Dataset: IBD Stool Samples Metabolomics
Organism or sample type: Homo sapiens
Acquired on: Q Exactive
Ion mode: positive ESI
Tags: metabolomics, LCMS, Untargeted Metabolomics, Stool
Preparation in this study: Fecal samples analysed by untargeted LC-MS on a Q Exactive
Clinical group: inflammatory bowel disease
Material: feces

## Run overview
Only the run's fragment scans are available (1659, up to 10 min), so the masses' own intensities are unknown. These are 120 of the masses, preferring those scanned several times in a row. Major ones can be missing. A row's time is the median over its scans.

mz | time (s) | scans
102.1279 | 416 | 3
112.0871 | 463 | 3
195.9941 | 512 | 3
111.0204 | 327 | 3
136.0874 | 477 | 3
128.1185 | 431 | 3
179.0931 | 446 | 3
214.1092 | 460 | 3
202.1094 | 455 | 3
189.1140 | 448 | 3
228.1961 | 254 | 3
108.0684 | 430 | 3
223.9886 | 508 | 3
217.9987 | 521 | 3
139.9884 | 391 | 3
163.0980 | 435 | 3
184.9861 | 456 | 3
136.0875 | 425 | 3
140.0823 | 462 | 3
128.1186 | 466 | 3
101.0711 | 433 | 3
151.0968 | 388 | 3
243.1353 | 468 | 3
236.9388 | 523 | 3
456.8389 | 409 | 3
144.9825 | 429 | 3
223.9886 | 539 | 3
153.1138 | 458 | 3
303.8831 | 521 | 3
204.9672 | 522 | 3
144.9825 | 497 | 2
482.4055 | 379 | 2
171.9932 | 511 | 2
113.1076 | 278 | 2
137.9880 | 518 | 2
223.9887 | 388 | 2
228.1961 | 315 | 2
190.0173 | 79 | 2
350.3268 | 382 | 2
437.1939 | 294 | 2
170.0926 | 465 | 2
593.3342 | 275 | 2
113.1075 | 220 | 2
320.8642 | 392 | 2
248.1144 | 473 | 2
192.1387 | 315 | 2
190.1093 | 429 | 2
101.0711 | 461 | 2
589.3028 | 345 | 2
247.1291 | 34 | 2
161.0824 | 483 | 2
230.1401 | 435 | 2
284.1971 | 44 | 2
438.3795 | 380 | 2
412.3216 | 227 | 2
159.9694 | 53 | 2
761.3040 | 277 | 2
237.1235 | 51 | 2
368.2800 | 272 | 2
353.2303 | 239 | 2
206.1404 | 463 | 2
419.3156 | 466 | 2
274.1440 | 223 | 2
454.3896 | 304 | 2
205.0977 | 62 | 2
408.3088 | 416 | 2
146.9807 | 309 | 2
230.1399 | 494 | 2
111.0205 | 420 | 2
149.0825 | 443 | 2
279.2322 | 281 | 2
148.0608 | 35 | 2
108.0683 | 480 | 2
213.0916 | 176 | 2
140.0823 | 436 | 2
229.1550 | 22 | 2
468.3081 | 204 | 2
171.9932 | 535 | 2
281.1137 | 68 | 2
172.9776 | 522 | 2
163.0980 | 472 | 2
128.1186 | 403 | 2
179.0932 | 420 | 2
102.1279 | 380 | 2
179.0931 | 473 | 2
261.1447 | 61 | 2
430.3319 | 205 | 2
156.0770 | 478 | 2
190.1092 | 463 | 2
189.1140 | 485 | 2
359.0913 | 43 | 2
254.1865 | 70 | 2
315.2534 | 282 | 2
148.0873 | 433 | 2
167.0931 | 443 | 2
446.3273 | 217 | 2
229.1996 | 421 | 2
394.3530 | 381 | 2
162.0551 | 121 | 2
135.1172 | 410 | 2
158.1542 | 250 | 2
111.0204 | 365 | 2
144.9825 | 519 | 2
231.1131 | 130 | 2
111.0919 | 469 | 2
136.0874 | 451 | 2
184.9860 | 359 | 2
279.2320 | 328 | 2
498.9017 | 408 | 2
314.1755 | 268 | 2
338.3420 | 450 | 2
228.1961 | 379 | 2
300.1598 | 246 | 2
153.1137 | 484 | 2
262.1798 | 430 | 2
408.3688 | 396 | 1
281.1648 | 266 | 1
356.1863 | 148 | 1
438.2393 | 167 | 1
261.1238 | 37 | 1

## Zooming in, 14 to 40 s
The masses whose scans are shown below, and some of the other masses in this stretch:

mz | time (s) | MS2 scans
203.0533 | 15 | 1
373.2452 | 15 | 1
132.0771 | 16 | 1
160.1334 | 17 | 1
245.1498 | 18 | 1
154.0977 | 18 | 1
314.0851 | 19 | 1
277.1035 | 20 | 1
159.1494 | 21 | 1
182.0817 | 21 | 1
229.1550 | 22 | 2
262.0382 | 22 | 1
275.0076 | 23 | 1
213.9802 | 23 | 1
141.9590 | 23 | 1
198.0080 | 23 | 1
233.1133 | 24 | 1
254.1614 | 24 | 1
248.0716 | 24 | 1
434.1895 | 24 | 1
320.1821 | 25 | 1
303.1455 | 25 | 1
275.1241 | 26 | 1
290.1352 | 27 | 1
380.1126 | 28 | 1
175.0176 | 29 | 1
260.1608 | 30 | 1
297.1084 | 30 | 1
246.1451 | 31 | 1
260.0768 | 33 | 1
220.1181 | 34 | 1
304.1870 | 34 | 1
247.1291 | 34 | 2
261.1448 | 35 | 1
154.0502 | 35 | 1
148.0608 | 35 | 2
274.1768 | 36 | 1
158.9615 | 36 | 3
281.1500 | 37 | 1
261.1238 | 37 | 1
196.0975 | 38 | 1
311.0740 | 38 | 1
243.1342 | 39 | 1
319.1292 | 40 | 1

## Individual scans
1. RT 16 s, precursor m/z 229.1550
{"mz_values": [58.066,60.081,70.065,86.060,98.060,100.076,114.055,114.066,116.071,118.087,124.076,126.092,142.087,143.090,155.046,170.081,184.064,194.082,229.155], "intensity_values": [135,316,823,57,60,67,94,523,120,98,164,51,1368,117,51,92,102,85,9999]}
[M]+ of C11H21N2O3; best candidate, uncertain: Tmap, CC(C(=O)N1CCCC1C(=O)[O-])[N+](C)(C)C. Likely class: Carboxylic acids and derivatives.
Possible structures for C11H20N2O3 [M]+ (probability): 69% Tmap, CC(C(=O)N1CCCC1C(=O)[O-])[N+](C)(C)C; 31% other
Peaks: m/z 58.066 C3H8N+; m/z 60.081 C3H10N+; m/z 70.065 C4H8N+; m/z 86.060 C4H8NO+; m/z 98.060 C5H8NO+; m/z 100.076 C5H10NO+; m/z 114.055 C5H8NO2+; m/z 118.087 C5H12NO2+; m/z 124.076 C7H10NO+; m/z 142.087 C7H12NO2+ loss of C4H9NO; m/z 170.081 C8H12NO3+ loss of C3H9N; m/z 229.155 C11H21N2O3+ precursor

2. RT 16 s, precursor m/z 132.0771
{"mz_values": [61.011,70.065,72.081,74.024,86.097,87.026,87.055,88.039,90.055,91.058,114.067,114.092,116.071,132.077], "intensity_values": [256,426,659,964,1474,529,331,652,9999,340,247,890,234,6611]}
[M+H]+ of C4H9N3O2, probably Creatine, CN(CC(=O)O)C(=N)N.
Possible structures for C4H9N3O2 [M+H]+ (probability): 87% Creatine, CN(CC(=O)O)C(=N)N; 13% other
Peaks: m/z 74.024 C2H4NO2+ loss of C2H6N2; m/z 88.039 C3H6NO2+ loss of CH4N2; m/z 90.055 C3H8NO2+ loss of CH2N2; m/z 132.077 C4H10N3O2+ precursor

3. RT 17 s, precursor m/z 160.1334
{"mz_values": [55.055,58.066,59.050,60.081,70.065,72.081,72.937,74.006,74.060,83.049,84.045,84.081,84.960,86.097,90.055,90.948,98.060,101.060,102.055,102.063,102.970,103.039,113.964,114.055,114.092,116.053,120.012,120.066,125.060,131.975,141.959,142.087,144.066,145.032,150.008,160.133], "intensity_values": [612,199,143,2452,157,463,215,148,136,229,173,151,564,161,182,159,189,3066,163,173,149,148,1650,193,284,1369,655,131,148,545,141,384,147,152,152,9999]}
The ion is C8H18NO2+. A better scan would help confirm this.
Peaks: m/z 55.055 C4H7+; m/z 58.066 C3H8N+; m/z 59.050 C3H7O+; m/z 60.081 C3H10N+; m/z 70.065 C4H8N+ loss of C4H10O2; m/z 72.081 C4H10N+ loss of C4H8O2; m/z 74.060 C3H8NO+ loss of C5H10O; m/z 83.049 C5H7O+; m/z 84.045 C4H6NO+; m/z 84.081 C5H10N+ loss of C3H8O2; m/z 86.097 C5H12N+ loss of C3H6O2; m/z 90.055 C3H8NO2+ loss of C5H10; m/z 98.060 C5H8NO+; m/z 101.060 C5H9O2+ loss of C3H9N; m/z 102.055 C4H8NO2+ loss of C4H10; m/z 114.092 C6H12NO+ loss of C2H6O; m/z 160.133 C8H18NO2+ precursor

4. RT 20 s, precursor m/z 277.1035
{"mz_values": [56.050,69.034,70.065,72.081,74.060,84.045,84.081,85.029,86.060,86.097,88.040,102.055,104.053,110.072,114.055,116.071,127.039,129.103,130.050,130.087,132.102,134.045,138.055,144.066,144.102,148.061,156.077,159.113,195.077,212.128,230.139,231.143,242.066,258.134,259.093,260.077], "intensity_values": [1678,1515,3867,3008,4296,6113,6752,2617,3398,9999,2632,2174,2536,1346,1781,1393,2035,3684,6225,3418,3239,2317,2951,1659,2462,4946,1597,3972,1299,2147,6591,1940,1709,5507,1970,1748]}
Best ion formula, uncertain: C10H17N2O7+.
Peaks: m/z 56.050 C3H6N+; m/z 69.034 C4H5O+; m/z 70.065 C4H8N+; m/z 72.081 C4H10N+; m/z 74.060 C3H8NO+; m/z 84.045 C4H6NO+; m/z 84.081 C5H10N+; m/z 85.029 C4H5O2+; m/z 86.060 C4H8NO+; m/z 86.097 C5H12N+; m/z 88.040 C3H6NO2+; m/z 102.055 C4H8NO2+; m/z 114.055 C5H8NO2+; m/z 116.071 C5H10NO2+; m/z 127.039 C6H7O3+; m/z 129.103 C6H13N2O+; m/z 130.050 C5H8NO3+; m/z 130.087 C6H12NO2+; m/z 132.102 C6H14NO2+; m/z 134.045 C4H8NO4+; m/z 138.055 C7H8NO2+; m/z 144.066 C6H10NO3+; m/z 144.102 C7H14NO2+; m/z 148.061 C5H10NO4+; m/z 159.113 C7H15N2O2+; m/z 195.077 C9H11N2O3+; m/z 242.066 C10H12NO6+ loss of H2O + NH3; m/z 259.093 C10H15N2O6+ loss of H2O; m/z 260.077 C10H14NO7+ loss of NH3

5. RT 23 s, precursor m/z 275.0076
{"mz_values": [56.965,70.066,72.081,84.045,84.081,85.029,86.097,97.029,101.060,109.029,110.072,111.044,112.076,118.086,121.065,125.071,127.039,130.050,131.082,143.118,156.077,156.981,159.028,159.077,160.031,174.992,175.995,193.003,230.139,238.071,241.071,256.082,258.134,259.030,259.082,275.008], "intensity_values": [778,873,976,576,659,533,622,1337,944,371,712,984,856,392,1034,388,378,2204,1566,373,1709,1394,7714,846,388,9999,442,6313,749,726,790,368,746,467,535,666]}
By mass alone: 111.044 C6H7O2+, 97.029 C5H5O2+, 85.029 C4H5O2+, 84.045 C4H6NO+, 72.081 C4H10N+, 70.066 C4H8N+. Formula: undetermined. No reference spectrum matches.

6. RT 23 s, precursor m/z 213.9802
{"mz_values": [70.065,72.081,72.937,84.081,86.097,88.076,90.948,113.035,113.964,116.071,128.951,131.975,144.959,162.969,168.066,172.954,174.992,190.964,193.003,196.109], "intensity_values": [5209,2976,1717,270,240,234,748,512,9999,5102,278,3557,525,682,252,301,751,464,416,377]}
Reads as inorganic or metal-containing ion.

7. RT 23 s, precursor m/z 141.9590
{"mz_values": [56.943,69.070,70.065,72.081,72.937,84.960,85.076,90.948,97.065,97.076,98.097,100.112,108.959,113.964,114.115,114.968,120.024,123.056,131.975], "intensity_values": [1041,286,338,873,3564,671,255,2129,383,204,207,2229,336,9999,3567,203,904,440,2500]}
Reads as inorganic or metal-containing ion.

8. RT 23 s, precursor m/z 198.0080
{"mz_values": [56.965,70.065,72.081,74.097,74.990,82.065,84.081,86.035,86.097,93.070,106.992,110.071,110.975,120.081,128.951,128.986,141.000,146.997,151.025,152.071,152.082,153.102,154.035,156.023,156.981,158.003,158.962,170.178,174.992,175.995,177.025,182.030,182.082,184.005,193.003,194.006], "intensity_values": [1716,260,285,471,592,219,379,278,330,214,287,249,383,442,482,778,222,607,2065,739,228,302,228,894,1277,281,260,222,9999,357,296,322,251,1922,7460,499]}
Reads as metal adduct ion.

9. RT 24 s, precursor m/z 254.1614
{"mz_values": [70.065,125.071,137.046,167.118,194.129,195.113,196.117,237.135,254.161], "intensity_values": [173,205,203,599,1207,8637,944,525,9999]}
Tentatively Verpacamide A, NC(N)=NCCCC1NC(=O)C2CCCN2C1=O or a related isomer (C11H19N5O2, [M+H]+). Likely class: Carboxylic acids and derivatives.
Peaks: m/z 167.118 C9H15N2O+ loss of C2H5N3O; m/z 194.129 C10H16N3O+ loss of CH4N2O; m/z 195.113 C10H15N2O2+ loss of CH5N3; m/z 237.135 C11H17N4O2+ loss of NH3; m/z 254.161 C11H20N5O2+ precursor

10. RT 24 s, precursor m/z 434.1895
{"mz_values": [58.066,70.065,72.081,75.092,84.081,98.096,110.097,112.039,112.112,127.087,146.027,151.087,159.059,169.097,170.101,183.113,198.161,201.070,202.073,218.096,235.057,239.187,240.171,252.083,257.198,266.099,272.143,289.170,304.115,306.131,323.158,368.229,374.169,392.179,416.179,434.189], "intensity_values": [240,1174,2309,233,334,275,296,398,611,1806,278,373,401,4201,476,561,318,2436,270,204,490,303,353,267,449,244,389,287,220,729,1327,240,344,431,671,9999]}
Likely formula C17H31N5O4S2 ([M+H]+, ion C17H32N5O4S2+).
Peaks: m/z 58.066 C3H8N+; m/z 70.065 C4H8N+; m/z 72.081 C4H10N+; m/z 75.092 C3H11N2+; m/z 84.081 C5H10N+; m/z 98.096 C6H12N+; m/z 110.097 C7H12N+; m/z 112.039 C5H6NO2+; m/z 112.112 C7H14N+; m/z 127.087 C6H11N2O+; m/z 146.027 C5H8NO2S+; m/z 151.087 C8H11N2O+; m/z 159.059 C6H11N2OS+; m/z 169.097 C8H13N2O2+; m/z 183.113 C9H15N2O2+; m/z 198.161 C10H20N3O+; m/z 235.057 C8H15N2O2S2+; m/z 239.187 C12H23N4O+; m/z 240.171 C12H22N3O2+; m/z 252.083 C8H18N3O2S2+; m/z 257.198 C12H25N4O2+; m/z 266.099 C9H20N3O2S2+; m/z 272.143 C12H22N3O2S+; m/z 289.170 C12H25N4O2S+; m/z 304.115 C12H22N3O2S2+; m/z 306.131 C12H24N3O2S2+; m/z 323.158 C12H27N4O2S2+; m/z 374.169 C15H28N5O2S2+ loss of C2H4O2; m/z 392.179 C15H30N5O3S2+ loss of C2H2O; m/z 416.179 C17H30N5O3S2+ loss of H2O; m/z 434.189 C17H32N5O4S2+ precursor

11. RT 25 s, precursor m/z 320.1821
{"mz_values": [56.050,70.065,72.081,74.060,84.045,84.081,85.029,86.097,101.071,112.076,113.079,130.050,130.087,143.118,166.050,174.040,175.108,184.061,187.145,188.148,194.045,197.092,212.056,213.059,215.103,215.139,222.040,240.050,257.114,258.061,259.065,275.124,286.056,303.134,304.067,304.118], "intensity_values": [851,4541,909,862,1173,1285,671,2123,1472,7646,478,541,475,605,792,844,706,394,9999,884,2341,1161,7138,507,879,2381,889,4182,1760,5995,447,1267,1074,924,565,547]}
Likely formula C13H25N3O6 ([M+H]+, ion C13H26N3O6+). A better scan would help confirm this.
Peaks: m/z 56.050 C3H6N+; m/z 70.065 C4H8N+; m/z 72.081 C4H10N+; m/z 74.060 C3H8NO+; m/z 84.045 C4H6NO+; m/z 84.081 C5H10N+; m/z 85.029 C4H5O2+; m/z 86.097 C5H12N+; m/z 101.071 C4H9N2O+; m/z 112.076 C6H10NO+; m/z 130.050 C5H8NO3+; m/z 130.087 C6H12NO2+; m/z 143.118 C7H15N2O+; m/z 166.050 C8H8NO3+; m/z 174.040 C6H8NO5+; m/z 175.108 C7H15N2O3+; m/z 187.145 C9H19N2O2+; m/z 215.103 C9H15N2O4+; m/z 215.139 C10H19N2O3+; m/z 257.114 C11H17N2O5+; m/z 275.124 C11H19N2O6+ loss of C2H7N

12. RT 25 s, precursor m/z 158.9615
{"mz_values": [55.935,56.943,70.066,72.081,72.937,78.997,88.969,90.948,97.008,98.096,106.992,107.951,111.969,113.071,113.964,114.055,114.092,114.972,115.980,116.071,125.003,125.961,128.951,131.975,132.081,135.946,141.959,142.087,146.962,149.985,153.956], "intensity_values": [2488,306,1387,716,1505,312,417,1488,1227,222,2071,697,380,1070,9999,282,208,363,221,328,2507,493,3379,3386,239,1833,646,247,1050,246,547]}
Reads as salt cluster ion.

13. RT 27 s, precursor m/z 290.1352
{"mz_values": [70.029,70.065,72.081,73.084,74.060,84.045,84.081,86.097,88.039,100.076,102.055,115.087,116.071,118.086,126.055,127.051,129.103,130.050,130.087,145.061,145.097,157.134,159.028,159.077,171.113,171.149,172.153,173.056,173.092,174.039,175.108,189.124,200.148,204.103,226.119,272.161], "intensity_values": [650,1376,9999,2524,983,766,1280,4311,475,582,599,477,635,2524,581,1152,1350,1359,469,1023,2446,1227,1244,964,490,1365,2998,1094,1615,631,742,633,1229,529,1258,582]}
Tentatively Asp-Gly-Val, CC(C)C(NC(=O)CNC(=O)C(N)CC(=O)O)C(=O)O or a related isomer (C11H19N3O6, [M+H]+).
Possible structures for C11H19N3O6 [M+H]+ (probability): 40% Asp-Gly-Val, CC(C)C(NC(=O)CNC(=O)C(N)CC(=O)O)C(=O)O; 4% Gly-Asp-Val, CC(C)C(NC(=O)C(CC(=O)O)NC(=O)CN)C(=O)O; 56% other
Peaks: m/z 70.029 C3H4NO+; m/z 70.065 C4H8N+; m/z 72.081 C4H10N+; m/z 74.060 C3H8NO+; m/z 84.045 C4H6NO+; m/z 84.081 C5H10N+; m/z 86.097 C5H12N+; m/z 88.039 C3H6NO2+; m/z 100.076 C5H10NO+; m/z 102.055 C4H8NO2+; m/z 115.087 C5H11N2O+; m/z 116.071 C5H10NO2+; m/z 118.086 C5H12NO2+; m/z 126.055 C6H8NO2+; m/z 127.051 C5H7N2O2+; m/z 129.103 C6H13N2O+; m/z 130.050 C5H8NO3+; m/z 130.087 C6H12NO2+; m/z 145.061 C5H9N2O3+; m/z 145.097 C6H13N2O2+; m/z 157.134 C8H17N2O+; m/z 159.028 C4H5N3O4+•; m/z 159.077 C6H11N2O3+; m/z 171.113 C8H15N2O2+; m/z 171.149 C9H19N2O+; m/z 173.056 C6H9N2O4+; m/z 173.092 C7H13N2O3+; m/z 174.039 C6H8NO5+; m/z 175.108 C7H15N2O3+; m/z 189.124 C8H17N2O3+; m/z 226.119 C10H16N3O3+ loss of CH2O2 + H2O

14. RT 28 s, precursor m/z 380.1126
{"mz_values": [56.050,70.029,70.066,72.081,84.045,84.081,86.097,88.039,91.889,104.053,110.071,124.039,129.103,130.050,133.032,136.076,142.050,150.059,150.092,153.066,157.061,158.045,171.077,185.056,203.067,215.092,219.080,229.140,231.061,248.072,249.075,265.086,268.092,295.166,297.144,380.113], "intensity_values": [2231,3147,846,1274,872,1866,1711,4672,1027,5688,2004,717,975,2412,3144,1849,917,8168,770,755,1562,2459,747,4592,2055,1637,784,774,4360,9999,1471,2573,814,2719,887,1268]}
Tentatively Met-Asp-Asp, CSCCC(N)C(=O)NC(CC(=O)O)C(=O)NC(CC(=O)O)C(=O)O or a related isomer (C13H21N3O8S, [M+H]+).
Peaks: m/z 56.050 C3H6N+; m/z 70.029 C3H4NO+; m/z 70.066 C4H8N+; m/z 72.081 C4H10N+; m/z 84.045 C4H6NO+; m/z 84.081 C5H10N+; m/z 86.097 C5H12N+; m/z 88.039 C3H6NO2+; m/z 104.053 C4H10NS+; m/z 110.071 C5H8N3+; m/z 129.103 C6H13N2O+; m/z 130.050 C5H8NO3+; m/z 133.032 C5H9O2S+; m/z 136.076 C8H10NO+; m/z 142.050 C6H8NO3+; m/z 150.059 C5H12NO2S+; m/z 150.092 C9H12NO+; m/z 153.066 C7H9N2O2+; m/z 157.061 C6H9N2O3+; m/z 158.045 C6H8NO4+; m/z 171.077 C7H11N2O3+; m/z 185.056 C7H9N2O4+; m/z 203.067 C7H11N2O5+; m/z 215.092 C10H15O5+; m/z 219.080 C8H15N2O3S+; m/z 231.061 C8H11N2O6+; m/z 265.086 C9H17N2O5S+; m/z 268.092 C11H14N3O5+; m/z 380.113 C13H22N3O8S+ precursor

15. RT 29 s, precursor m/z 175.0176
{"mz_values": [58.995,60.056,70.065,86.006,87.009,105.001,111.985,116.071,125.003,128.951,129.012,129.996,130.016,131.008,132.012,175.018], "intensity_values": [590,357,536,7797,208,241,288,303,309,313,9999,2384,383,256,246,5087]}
Best ion formula, uncertain: C5H7N2O3S+.
Peaks: m/z 58.995 C2H3S+; m/z 86.006 C3H4NS+ loss of C2H3NO3; m/z 129.012 C4H5N2OS+ loss of CH2O2; m/z 129.996 C4H4NO2S+ loss of CH3NO; m/z 175.018 C5H7N2O3S+ precursor

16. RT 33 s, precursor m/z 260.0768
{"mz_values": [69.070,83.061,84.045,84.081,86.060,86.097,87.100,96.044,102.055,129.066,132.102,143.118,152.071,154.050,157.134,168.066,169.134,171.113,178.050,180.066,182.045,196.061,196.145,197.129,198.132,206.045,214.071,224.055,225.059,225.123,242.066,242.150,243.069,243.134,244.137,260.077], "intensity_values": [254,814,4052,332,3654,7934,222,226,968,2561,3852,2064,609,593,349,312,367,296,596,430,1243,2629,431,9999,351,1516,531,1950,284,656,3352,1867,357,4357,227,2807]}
Mass differences fit H2O to 242.066, 2 H2O to 224.055, CH2O2 + H2O to 196.061, C6H8O6 to 84.045. By mass alone: 154.050 C7H8NO3+, 152.071 C8H10NO2+, 129.066 C5H9N2O2+, 102.055 C4H8NO2+, 86.097 C5H12N+, 86.060 C4H8NO+, 84.045 C4H6NO+, 83.061 C4H7N2+. Possible markers: 86.097 (leucine or isoleucine immonium), 84.045 (glutamate or glutamine fragment). Formula: undetermined. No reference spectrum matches.

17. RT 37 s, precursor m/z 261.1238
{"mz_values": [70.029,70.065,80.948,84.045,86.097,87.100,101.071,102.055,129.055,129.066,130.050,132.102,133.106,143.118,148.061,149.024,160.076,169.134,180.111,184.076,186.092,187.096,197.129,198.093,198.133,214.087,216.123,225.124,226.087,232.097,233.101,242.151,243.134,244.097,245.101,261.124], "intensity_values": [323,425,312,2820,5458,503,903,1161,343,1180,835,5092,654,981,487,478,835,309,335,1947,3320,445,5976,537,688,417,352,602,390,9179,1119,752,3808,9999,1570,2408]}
The ion is C14H17N2O3+.
Peaks: m/z 70.065 C4H8N+; m/z 84.045 C4H6NO+; m/z 86.097 C5H12N+; m/z 101.071 C4H9N2O+; m/z 102.055 C4H8NO2+; m/z 129.066 C5H9N2O2+; m/z 130.050 C5H8NO3+; m/z 149.024 C8H5O3+; m/z 160.076 C10H10NO+; m/z 184.076 C12H10NO+ loss of C2H7NO2; m/z 186.092 C12H12NO+ loss of C2H5NO2; m/z 198.093 C13H12NO+ loss of CH5NO2; m/z 214.087 C13H12NO2+ loss of CH5NO; m/z 232.097 C13H14NO3+ loss of CH3N; m/z 244.097 C14H14NO3+ loss of NH3; m/z 261.124 C14H17N2O3+ precursor

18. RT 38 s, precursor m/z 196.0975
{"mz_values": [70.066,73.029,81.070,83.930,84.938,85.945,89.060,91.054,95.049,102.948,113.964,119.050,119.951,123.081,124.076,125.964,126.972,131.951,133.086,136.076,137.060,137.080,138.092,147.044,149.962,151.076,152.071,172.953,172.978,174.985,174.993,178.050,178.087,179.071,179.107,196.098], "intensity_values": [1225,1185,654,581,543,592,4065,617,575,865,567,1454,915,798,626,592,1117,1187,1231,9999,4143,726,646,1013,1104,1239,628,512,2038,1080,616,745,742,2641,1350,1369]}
The ion is C10H14NO3+.
Possible structures for C10H13NO3 [M+H]+ (probability): 26% Tyrosine methyl ester, COC(=O)C(N)Cc1ccc(O)cc1; 74% other
Peaks: m/z 70.066 C4H8N+; m/z 73.029 C3H5O2+; m/z 81.070 C6H9+; m/z 89.060 C4H9O2+; m/z 91.054 C7H7+; m/z 95.049 C6H7O+; m/z 119.050 C8H7O+ loss of C2H7NO2; m/z 123.081 C8H11O+ loss of C2H3NO2; m/z 124.076 C7H10NO+ loss of C3H4O2; m/z 136.076 C8H10NO+ loss of C2H4O2; m/z 137.060 C8H9O2+ loss of C2H5NO; m/z 138.092 C8H12NO+ loss of C2H2O2; m/z 147.044 C9H7O2+; m/z 151.076 C9H11O2+ loss of CH3NO; m/z 152.071 C8H10NO2+ loss of C2H4O; m/z 178.087 C10H12NO2+ loss of H2O; m/z 179.071 C10H11O3+ loss of NH3; m/z 196.098 C10H14NO3+ precursor

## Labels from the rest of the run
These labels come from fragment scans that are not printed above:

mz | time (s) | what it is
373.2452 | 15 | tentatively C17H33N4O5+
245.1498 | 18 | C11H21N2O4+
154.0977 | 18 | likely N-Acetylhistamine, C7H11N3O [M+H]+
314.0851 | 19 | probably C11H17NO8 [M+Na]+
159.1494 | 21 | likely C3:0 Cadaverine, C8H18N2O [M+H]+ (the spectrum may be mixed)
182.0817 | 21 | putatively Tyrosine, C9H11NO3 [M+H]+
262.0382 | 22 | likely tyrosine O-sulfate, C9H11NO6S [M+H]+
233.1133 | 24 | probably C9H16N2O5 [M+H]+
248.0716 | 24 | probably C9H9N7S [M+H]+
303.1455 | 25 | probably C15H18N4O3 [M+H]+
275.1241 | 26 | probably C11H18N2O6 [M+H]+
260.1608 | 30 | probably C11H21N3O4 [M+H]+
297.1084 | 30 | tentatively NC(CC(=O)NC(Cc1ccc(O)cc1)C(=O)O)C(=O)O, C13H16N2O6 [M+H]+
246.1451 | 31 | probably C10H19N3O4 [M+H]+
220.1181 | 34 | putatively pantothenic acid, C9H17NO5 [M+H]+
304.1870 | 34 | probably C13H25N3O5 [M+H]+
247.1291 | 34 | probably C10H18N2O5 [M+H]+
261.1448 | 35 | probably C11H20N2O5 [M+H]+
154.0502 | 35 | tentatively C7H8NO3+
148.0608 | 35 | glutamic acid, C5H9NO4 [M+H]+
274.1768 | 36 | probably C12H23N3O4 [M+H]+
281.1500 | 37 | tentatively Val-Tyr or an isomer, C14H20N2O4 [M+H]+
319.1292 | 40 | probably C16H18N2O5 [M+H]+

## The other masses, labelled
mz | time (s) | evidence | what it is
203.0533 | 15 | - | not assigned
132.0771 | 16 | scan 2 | likely Creatine, C4H9N3O2 [M+H]+
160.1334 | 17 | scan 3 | probably C8H18NO2+
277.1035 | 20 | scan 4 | tentatively C10H17N2O7+
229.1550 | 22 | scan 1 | tentatively Tmap, C11H21N2O3 [M]+
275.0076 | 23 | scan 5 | not assigned
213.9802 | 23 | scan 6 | probably an inorganic or metal-containing ion
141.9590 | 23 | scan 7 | probably an inorganic or metal-containing ion
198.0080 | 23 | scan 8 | probably a metal adduct ion
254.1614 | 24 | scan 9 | tentatively Verpacamide A or an isomer, C11H19N5O2 [M+H]+
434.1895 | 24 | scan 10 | probably C17H31N5O4S2 [M+H]+
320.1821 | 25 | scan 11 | probably C13H25N3O6 [M+H]+
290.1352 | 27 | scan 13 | tentatively Asp-Gly-Val or an isomer, C11H19N3O6 [M+H]+
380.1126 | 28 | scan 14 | tentatively Met-Asp-Asp or an isomer, C13H21N3O8S [M+H]+
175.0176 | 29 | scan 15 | tentatively C5H7N2O3S+
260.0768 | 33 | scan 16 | not assigned
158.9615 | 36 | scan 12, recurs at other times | probably a salt cluster ion (perhaps background, or a peak's tail)
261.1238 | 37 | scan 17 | C14H17N2O3+
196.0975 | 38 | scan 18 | C10H14NO3+
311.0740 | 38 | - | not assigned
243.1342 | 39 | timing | probably [M+H-H2O]+ of the molecule that gives 261.1448 (C11H20N2O5)

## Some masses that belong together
- At 35 s, 2 masses probably come from one molecule, C11H20N2O5: 261.1448 [M+H]+ and 243.1342 [M+H-H2O]+.